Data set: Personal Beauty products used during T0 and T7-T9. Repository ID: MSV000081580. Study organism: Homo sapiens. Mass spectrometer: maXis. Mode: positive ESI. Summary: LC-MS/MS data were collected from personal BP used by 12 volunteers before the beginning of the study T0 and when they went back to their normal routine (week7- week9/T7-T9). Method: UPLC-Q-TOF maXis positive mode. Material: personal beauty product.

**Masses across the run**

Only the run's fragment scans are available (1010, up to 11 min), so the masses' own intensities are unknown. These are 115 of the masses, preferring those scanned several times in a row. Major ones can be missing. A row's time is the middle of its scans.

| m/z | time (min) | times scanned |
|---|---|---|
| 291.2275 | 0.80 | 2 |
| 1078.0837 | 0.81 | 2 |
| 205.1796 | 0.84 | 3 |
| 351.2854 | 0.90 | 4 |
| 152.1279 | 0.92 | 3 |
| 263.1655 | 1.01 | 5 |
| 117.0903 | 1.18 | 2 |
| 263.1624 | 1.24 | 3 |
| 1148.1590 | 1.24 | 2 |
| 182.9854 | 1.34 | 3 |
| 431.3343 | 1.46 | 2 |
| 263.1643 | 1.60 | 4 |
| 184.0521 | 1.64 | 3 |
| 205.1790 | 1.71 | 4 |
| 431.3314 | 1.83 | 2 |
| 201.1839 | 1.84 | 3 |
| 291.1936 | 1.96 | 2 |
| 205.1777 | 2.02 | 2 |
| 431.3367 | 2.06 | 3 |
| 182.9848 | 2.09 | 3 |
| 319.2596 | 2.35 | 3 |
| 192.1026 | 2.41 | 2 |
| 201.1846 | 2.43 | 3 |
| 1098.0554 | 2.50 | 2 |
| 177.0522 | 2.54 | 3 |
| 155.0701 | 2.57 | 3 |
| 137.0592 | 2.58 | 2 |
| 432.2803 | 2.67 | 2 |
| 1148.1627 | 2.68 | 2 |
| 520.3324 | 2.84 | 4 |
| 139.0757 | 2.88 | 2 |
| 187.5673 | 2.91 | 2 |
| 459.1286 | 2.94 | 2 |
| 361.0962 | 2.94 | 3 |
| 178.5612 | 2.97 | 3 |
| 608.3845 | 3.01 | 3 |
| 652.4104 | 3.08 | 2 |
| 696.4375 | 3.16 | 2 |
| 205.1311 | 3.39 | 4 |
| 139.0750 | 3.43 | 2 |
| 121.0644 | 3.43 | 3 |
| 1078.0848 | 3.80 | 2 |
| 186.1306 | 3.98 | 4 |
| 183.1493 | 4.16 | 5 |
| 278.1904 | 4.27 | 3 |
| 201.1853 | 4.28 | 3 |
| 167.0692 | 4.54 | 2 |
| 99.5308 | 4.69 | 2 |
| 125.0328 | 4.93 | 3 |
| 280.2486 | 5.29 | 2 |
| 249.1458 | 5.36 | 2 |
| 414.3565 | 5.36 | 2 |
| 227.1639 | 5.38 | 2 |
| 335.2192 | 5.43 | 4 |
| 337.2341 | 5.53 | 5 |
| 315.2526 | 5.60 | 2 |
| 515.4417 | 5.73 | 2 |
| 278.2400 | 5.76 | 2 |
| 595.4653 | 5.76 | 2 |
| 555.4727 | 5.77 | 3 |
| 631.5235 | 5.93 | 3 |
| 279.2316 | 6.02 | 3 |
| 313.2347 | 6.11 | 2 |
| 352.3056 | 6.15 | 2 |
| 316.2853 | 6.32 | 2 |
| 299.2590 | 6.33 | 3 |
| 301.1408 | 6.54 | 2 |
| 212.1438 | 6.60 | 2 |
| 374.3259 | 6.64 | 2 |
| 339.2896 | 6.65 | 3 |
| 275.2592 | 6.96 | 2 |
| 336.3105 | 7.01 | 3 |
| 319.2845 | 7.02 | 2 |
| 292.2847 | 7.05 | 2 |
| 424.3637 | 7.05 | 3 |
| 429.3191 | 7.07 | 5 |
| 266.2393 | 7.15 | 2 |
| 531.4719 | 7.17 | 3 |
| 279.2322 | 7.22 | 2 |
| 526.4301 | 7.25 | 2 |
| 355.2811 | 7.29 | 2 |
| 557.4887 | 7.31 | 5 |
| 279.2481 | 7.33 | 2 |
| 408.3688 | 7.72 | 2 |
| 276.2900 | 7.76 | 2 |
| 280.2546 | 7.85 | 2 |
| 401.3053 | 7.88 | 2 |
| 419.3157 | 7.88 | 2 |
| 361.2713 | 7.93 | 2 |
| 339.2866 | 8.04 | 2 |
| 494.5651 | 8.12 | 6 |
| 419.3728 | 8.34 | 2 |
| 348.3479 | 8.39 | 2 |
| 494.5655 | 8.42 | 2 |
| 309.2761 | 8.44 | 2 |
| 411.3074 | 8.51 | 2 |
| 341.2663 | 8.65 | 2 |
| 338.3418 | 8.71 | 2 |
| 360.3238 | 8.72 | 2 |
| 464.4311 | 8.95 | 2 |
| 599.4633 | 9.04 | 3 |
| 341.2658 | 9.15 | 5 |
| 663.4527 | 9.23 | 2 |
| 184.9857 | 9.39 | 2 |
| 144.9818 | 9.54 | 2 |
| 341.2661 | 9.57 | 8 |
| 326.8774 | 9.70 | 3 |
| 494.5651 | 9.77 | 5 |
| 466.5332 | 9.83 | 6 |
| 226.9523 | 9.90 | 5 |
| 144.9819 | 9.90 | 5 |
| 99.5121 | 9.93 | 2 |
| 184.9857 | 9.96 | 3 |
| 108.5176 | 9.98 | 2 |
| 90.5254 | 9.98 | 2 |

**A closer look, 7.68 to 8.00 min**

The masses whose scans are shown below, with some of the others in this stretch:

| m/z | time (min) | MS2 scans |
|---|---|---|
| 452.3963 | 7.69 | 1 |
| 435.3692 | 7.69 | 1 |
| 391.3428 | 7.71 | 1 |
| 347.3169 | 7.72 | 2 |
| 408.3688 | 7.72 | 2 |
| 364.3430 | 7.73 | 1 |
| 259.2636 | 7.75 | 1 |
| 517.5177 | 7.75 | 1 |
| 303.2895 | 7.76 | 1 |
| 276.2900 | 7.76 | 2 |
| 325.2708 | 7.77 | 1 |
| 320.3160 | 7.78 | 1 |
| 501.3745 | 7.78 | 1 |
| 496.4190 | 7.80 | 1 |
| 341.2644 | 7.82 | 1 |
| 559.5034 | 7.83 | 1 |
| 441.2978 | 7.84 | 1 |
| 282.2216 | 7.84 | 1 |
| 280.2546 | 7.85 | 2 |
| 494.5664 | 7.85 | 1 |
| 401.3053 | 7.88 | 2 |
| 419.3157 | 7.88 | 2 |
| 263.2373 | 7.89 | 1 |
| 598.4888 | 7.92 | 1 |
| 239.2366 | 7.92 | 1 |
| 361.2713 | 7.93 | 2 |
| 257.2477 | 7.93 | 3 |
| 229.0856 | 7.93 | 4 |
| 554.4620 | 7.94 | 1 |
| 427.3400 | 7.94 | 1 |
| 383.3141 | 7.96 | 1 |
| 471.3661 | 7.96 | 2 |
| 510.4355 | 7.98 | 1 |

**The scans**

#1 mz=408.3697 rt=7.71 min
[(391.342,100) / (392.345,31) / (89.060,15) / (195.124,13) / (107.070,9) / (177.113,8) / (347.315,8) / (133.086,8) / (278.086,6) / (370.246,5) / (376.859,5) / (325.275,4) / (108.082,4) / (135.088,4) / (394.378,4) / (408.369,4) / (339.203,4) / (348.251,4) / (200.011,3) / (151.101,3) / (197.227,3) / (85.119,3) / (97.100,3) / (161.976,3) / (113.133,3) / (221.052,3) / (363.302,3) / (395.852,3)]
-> [M+NH4]+ of C22H46O5; a weak lead is 2-[2-[2-(2-tetradecoxyethoxy)ethoxy]ethoxy]ethanol, CCCCCCCCCCCCCCOCCOCCOCCOCCO or something close to it. Class: Organooxygen compounds.
Peaks: 107.070 C4H11O3+; 195.124 C8H19O5+; 347.315 C20H43O4+ (loss of C2H7NO); 391.342 C22H47O5+ (loss of NH3); 408.369 C22H50NO5+ precursor

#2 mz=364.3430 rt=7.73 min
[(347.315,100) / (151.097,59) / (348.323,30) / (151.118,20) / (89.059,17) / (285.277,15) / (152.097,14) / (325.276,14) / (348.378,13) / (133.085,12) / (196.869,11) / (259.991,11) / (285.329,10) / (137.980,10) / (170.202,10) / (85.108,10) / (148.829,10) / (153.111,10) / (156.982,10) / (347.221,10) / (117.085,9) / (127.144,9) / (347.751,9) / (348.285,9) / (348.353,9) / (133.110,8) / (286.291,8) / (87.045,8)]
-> Best ion formula, uncertain: C20H46NO4+. This ion alone may not settle the call.
Peaks: 87.045 C4H7O2+; 151.097 C6H15O4+; 285.277 C18H37O2+; 347.315 C20H43O4+ (loss of NH3)

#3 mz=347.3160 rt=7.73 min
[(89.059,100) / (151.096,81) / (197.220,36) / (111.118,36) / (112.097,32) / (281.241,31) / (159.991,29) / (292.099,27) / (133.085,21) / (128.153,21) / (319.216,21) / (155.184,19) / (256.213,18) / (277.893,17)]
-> Best ion formula, uncertain: C20H43O4+. This scan alone may not settle the call.

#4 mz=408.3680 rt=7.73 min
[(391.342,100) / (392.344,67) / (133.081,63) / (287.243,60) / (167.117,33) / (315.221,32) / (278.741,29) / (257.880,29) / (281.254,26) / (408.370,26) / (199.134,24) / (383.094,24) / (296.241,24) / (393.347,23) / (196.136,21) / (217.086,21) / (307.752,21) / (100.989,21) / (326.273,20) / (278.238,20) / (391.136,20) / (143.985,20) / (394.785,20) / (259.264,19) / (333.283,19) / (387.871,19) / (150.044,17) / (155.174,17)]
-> Ion formula C22H50NO5+; adduct and structure open. This scan alone may not settle the call. Much of the strong signal is not assigned to this ion.

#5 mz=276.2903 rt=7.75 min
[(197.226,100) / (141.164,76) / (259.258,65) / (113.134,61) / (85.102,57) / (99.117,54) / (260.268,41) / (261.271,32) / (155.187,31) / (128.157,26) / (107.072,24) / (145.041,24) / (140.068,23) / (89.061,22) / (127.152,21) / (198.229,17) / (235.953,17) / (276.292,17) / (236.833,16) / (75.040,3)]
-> Unknown.

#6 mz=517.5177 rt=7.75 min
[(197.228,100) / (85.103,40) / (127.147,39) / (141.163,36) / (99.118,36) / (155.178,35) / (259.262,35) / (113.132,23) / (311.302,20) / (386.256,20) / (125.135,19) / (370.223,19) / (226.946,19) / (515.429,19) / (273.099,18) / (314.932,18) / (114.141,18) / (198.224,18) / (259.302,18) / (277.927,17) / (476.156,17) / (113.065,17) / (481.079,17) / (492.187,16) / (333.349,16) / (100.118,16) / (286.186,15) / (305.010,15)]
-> By mass alone: 141.163 C10H21+, 127.147 C9H19+, 113.132 C8H17+, 99.118 C7H15+.

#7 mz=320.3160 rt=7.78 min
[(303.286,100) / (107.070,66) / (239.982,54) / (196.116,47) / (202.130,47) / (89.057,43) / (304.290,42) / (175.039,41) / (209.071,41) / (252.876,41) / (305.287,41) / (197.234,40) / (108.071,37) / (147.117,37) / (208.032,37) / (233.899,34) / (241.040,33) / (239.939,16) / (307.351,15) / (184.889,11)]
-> Best ion formula, uncertain: C18H42NO3+. This scan alone may not settle the call. Much of the strong signal is not assigned to this ion.

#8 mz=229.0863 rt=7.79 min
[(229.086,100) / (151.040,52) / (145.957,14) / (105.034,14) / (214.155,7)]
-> Ion formula C14H13O3+; adduct and structure open. This scan alone may not settle the call.

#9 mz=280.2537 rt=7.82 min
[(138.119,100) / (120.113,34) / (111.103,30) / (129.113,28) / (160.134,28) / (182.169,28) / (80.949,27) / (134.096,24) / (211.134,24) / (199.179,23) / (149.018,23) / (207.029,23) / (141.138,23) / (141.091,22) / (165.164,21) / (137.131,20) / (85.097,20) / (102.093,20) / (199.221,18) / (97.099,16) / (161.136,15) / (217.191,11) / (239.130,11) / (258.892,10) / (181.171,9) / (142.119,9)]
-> No annotation.

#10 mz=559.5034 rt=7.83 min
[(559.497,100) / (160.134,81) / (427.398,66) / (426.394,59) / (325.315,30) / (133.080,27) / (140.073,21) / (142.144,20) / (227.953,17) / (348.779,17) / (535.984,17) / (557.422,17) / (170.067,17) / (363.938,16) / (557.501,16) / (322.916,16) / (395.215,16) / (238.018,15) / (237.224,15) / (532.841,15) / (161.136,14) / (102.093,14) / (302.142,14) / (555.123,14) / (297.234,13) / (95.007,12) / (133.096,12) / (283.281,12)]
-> By mass alone: 160.134 C8H18NO2+, 102.093 C5H12NO+.

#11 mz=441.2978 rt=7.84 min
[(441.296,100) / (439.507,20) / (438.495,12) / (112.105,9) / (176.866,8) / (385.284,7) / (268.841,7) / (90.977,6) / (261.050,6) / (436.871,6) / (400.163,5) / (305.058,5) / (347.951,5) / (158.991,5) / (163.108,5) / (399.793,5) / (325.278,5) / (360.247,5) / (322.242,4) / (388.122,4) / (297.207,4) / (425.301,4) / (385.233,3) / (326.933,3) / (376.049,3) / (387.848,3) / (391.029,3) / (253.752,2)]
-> Ion formula C26H42NaO4+; adduct and structure open. This ion alone may not settle the call.

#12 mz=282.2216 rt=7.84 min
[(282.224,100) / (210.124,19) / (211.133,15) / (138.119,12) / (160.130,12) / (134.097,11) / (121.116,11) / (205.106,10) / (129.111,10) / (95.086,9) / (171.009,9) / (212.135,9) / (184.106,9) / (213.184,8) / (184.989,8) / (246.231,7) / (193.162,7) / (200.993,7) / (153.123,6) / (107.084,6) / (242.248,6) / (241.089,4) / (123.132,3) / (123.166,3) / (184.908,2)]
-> By mass alone: 134.097 C9H12N+, 95.086 C7H11+.

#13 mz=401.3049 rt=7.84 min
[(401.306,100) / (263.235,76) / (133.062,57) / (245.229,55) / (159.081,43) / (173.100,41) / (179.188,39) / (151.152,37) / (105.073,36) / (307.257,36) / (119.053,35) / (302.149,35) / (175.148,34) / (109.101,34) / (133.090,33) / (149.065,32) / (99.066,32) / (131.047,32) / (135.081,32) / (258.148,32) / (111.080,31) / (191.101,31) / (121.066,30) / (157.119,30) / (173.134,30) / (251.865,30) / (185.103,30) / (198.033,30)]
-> Best ion formula, uncertain: C26H41O3+. Much of the strong signal is not assigned to this ion.

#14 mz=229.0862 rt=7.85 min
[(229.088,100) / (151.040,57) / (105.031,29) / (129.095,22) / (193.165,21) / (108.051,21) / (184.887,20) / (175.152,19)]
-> [M+H]+ of C14H12O3; a weak lead is oxybenzone, COc1ccc(C(=O)c2ccccc2)c(O)c1 or something close to it.

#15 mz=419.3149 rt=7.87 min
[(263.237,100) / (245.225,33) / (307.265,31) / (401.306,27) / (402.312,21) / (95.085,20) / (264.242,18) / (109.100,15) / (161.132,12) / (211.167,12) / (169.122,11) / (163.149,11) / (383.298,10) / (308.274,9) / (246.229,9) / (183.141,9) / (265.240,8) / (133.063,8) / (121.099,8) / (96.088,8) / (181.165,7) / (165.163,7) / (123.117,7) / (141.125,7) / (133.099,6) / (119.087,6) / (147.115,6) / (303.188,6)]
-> Likely formula C26H42O4 ([M+H]+, ion C26H43O4+).
Peaks: 95.085 C7H11+; 109.100 C8H13+; 123.117 C9H15+; 133.063 C9H9O+; 161.132 C12H17+; 163.149 C12H19+; 165.163 C12H21+; 169.122 C10H17O2+; 211.167 C13H23O2+; 245.225 C18H29+; 263.237 C18H31O+; 307.265 C20H35O2+; 401.306 C26H41O3+ (loss of H2O)

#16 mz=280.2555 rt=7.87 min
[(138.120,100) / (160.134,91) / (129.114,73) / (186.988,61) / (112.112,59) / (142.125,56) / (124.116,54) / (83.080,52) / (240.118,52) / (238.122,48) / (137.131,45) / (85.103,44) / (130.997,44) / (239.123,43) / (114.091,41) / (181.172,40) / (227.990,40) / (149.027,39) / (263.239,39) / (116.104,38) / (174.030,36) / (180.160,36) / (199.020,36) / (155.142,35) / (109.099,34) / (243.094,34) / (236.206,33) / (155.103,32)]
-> No confident match or formula.

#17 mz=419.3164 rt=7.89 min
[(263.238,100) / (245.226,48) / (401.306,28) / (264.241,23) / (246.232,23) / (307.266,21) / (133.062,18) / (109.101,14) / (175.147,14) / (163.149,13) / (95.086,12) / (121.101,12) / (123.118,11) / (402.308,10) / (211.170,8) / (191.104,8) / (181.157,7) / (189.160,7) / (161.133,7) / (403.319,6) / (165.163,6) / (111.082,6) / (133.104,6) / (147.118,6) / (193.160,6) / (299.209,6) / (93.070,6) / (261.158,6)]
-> Likely formula C26H42O4 ([M+H]+, ion C26H43O4+).
Peaks: 93.070 C7H9+; 95.086 C7H11+; 109.101 C8H13+; 121.101 C9H13+; 123.118 C9H15+; 147.118 C11H15+; 161.133 C12H17+; 163.149 C12H19+; 165.163 C12H21+; 175.147 C13H19+; 181.157 C12H21O+; 193.160 C13H21O+; 211.170 C13H23O2+; 245.226 C18H29+; 263.238 C18H31O+; 401.306 C26H41O3+ (loss of H2O)

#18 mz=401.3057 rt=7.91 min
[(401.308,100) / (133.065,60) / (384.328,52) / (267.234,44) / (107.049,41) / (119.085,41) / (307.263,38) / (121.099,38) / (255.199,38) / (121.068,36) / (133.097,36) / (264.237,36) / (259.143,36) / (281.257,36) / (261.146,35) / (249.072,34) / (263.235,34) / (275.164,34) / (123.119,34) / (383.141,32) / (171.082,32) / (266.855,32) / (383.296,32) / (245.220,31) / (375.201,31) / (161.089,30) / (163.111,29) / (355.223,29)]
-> Best ion formula, uncertain: C26H41O3+. Much of the strong signal is not assigned to this ion.

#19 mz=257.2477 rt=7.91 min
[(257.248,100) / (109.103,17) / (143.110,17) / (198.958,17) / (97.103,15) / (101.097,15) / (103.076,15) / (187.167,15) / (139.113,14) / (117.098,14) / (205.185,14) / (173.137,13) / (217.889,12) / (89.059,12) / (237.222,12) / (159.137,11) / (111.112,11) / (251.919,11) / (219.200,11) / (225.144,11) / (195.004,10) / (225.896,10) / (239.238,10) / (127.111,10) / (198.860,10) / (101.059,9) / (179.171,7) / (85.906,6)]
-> Best ion formula, uncertain: C16H33O2+.

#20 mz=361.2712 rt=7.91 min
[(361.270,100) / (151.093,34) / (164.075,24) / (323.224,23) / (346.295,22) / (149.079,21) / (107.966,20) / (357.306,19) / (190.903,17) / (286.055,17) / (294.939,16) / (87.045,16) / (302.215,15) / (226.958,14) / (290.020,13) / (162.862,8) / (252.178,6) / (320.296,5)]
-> Best ion formula, uncertain: C21H38NaO3+. This ion alone may not settle the call. Much of the strong signal is not assigned to this ion.

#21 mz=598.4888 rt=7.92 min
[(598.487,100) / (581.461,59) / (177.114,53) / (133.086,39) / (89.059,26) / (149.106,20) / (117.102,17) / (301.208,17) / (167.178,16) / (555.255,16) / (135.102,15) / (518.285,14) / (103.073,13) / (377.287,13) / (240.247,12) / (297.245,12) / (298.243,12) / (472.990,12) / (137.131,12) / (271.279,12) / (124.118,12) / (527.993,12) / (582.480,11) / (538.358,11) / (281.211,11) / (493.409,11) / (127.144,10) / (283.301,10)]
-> Best ion formula, uncertain: C31H68NO9+.

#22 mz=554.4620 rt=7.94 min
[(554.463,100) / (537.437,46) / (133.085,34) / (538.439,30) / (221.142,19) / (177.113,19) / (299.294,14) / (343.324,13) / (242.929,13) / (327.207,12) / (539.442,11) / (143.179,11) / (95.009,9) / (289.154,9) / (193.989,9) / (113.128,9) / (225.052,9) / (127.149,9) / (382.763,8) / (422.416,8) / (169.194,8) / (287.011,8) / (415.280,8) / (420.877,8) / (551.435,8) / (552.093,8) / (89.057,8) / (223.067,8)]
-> Mass differences fit NH3 to 537.437, C5H8O4 to 422.416. By mass alone: 169.194 C12H25+, 143.179 C10H23+, 127.149 C9H19+.

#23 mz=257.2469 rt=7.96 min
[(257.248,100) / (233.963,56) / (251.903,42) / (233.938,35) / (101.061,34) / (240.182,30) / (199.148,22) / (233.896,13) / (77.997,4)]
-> Best ion formula, uncertain: C16H33O2+. This scan alone may not settle the call. Much of the strong signal is not assigned to this ion.

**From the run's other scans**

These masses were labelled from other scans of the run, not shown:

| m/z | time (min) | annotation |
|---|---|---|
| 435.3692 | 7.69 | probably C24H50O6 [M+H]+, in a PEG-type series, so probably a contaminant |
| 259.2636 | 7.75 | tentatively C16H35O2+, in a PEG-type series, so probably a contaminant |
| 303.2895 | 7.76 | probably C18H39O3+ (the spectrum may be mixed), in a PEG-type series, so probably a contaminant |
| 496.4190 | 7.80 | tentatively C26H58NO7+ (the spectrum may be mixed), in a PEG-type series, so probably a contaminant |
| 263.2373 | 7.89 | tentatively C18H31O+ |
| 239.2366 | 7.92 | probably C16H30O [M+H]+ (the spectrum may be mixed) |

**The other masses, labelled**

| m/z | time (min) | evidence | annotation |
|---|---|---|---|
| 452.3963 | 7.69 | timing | probably [M+NH4]+ of the molecule that gives 435.3692 (C24H50O6), in a PEG-type series, so probably a contaminant |
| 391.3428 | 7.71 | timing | probably [M+H]+ of the molecule that gives 408.3688 (C22H46O5), usually a lab contaminant |
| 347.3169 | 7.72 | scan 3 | tentatively C20H43O4+, in a PEG-type series, so probably a contaminant |
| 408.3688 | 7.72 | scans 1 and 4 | tentatively 2-[2-[2-(2-tetradecoxyethoxy)ethoxy]ethoxy]ethanol or an isomer, C22H46O5 [M+NH4]+, usually a lab contaminant |
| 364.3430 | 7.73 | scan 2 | tentatively C20H46NO4+, in a PEG-type series, so probably a contaminant |
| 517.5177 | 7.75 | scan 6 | unknown |
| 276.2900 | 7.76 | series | likely a PEG-type polymer or detergent, in a series with steps of C2H4O |
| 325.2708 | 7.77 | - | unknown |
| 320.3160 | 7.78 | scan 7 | tentatively C18H42NO3+ (the spectrum may be mixed), in a PEG-type series, so probably a contaminant |
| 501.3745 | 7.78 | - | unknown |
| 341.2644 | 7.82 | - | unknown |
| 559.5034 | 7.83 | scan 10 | unknown |
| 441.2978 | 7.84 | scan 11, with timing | probably [M+Na]+ of the molecule that gives 419.3157 (C26H42O4) |
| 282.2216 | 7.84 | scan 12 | unknown |
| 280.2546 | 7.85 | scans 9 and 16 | unknown |
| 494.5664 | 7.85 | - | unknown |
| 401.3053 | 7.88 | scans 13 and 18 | tentatively C26H41O3+ (the spectrum may be mixed) |
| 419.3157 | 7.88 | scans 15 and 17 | probably C26H42O4 [M+H]+ |
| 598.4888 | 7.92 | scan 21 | tentatively C31H68NO9+, in a PEG-type series, so probably a contaminant |
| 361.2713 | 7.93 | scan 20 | tentatively C21H38NaO3+ (the spectrum may be mixed) |
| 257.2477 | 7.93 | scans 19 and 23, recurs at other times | tentatively C16H33O2+ (perhaps background, or a peak's tail) |
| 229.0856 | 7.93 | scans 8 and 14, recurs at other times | tentatively oxybenzone or an isomer, C14H12O3 [M+H]+ (perhaps background, or a peak's tail) |
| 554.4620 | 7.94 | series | likely a PEG-type polymer or detergent, in a series with steps of C2H4O |
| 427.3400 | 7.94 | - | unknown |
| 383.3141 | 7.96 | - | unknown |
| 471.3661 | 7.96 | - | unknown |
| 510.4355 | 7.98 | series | likely a PEG-type polymer or detergent, in a series with steps of C2H4O |

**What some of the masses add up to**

- At 7.69 min, 2 masses probably come from one molecule, C24H50O6, in a PEG-type series, so probably a contaminant: 435.3692 [M+H]+ and 452.3963 [M+NH4]+.
- At 7.72 min, 2 masses probably come from one molecule, tentatively 2-[2-[2-(2-tetradecoxyethoxy)ethoxy]ethoxy]ethanol or an isomer (C22H46O5), usually a lab contaminant: 408.3688 [M+NH4]+ and 391.3428 [M+H]+.
- At 7.88 min, 2 masses probably come from one molecule, C26H42O4: 419.3157 [M+H]+ and 441.2978 [M+Na]+.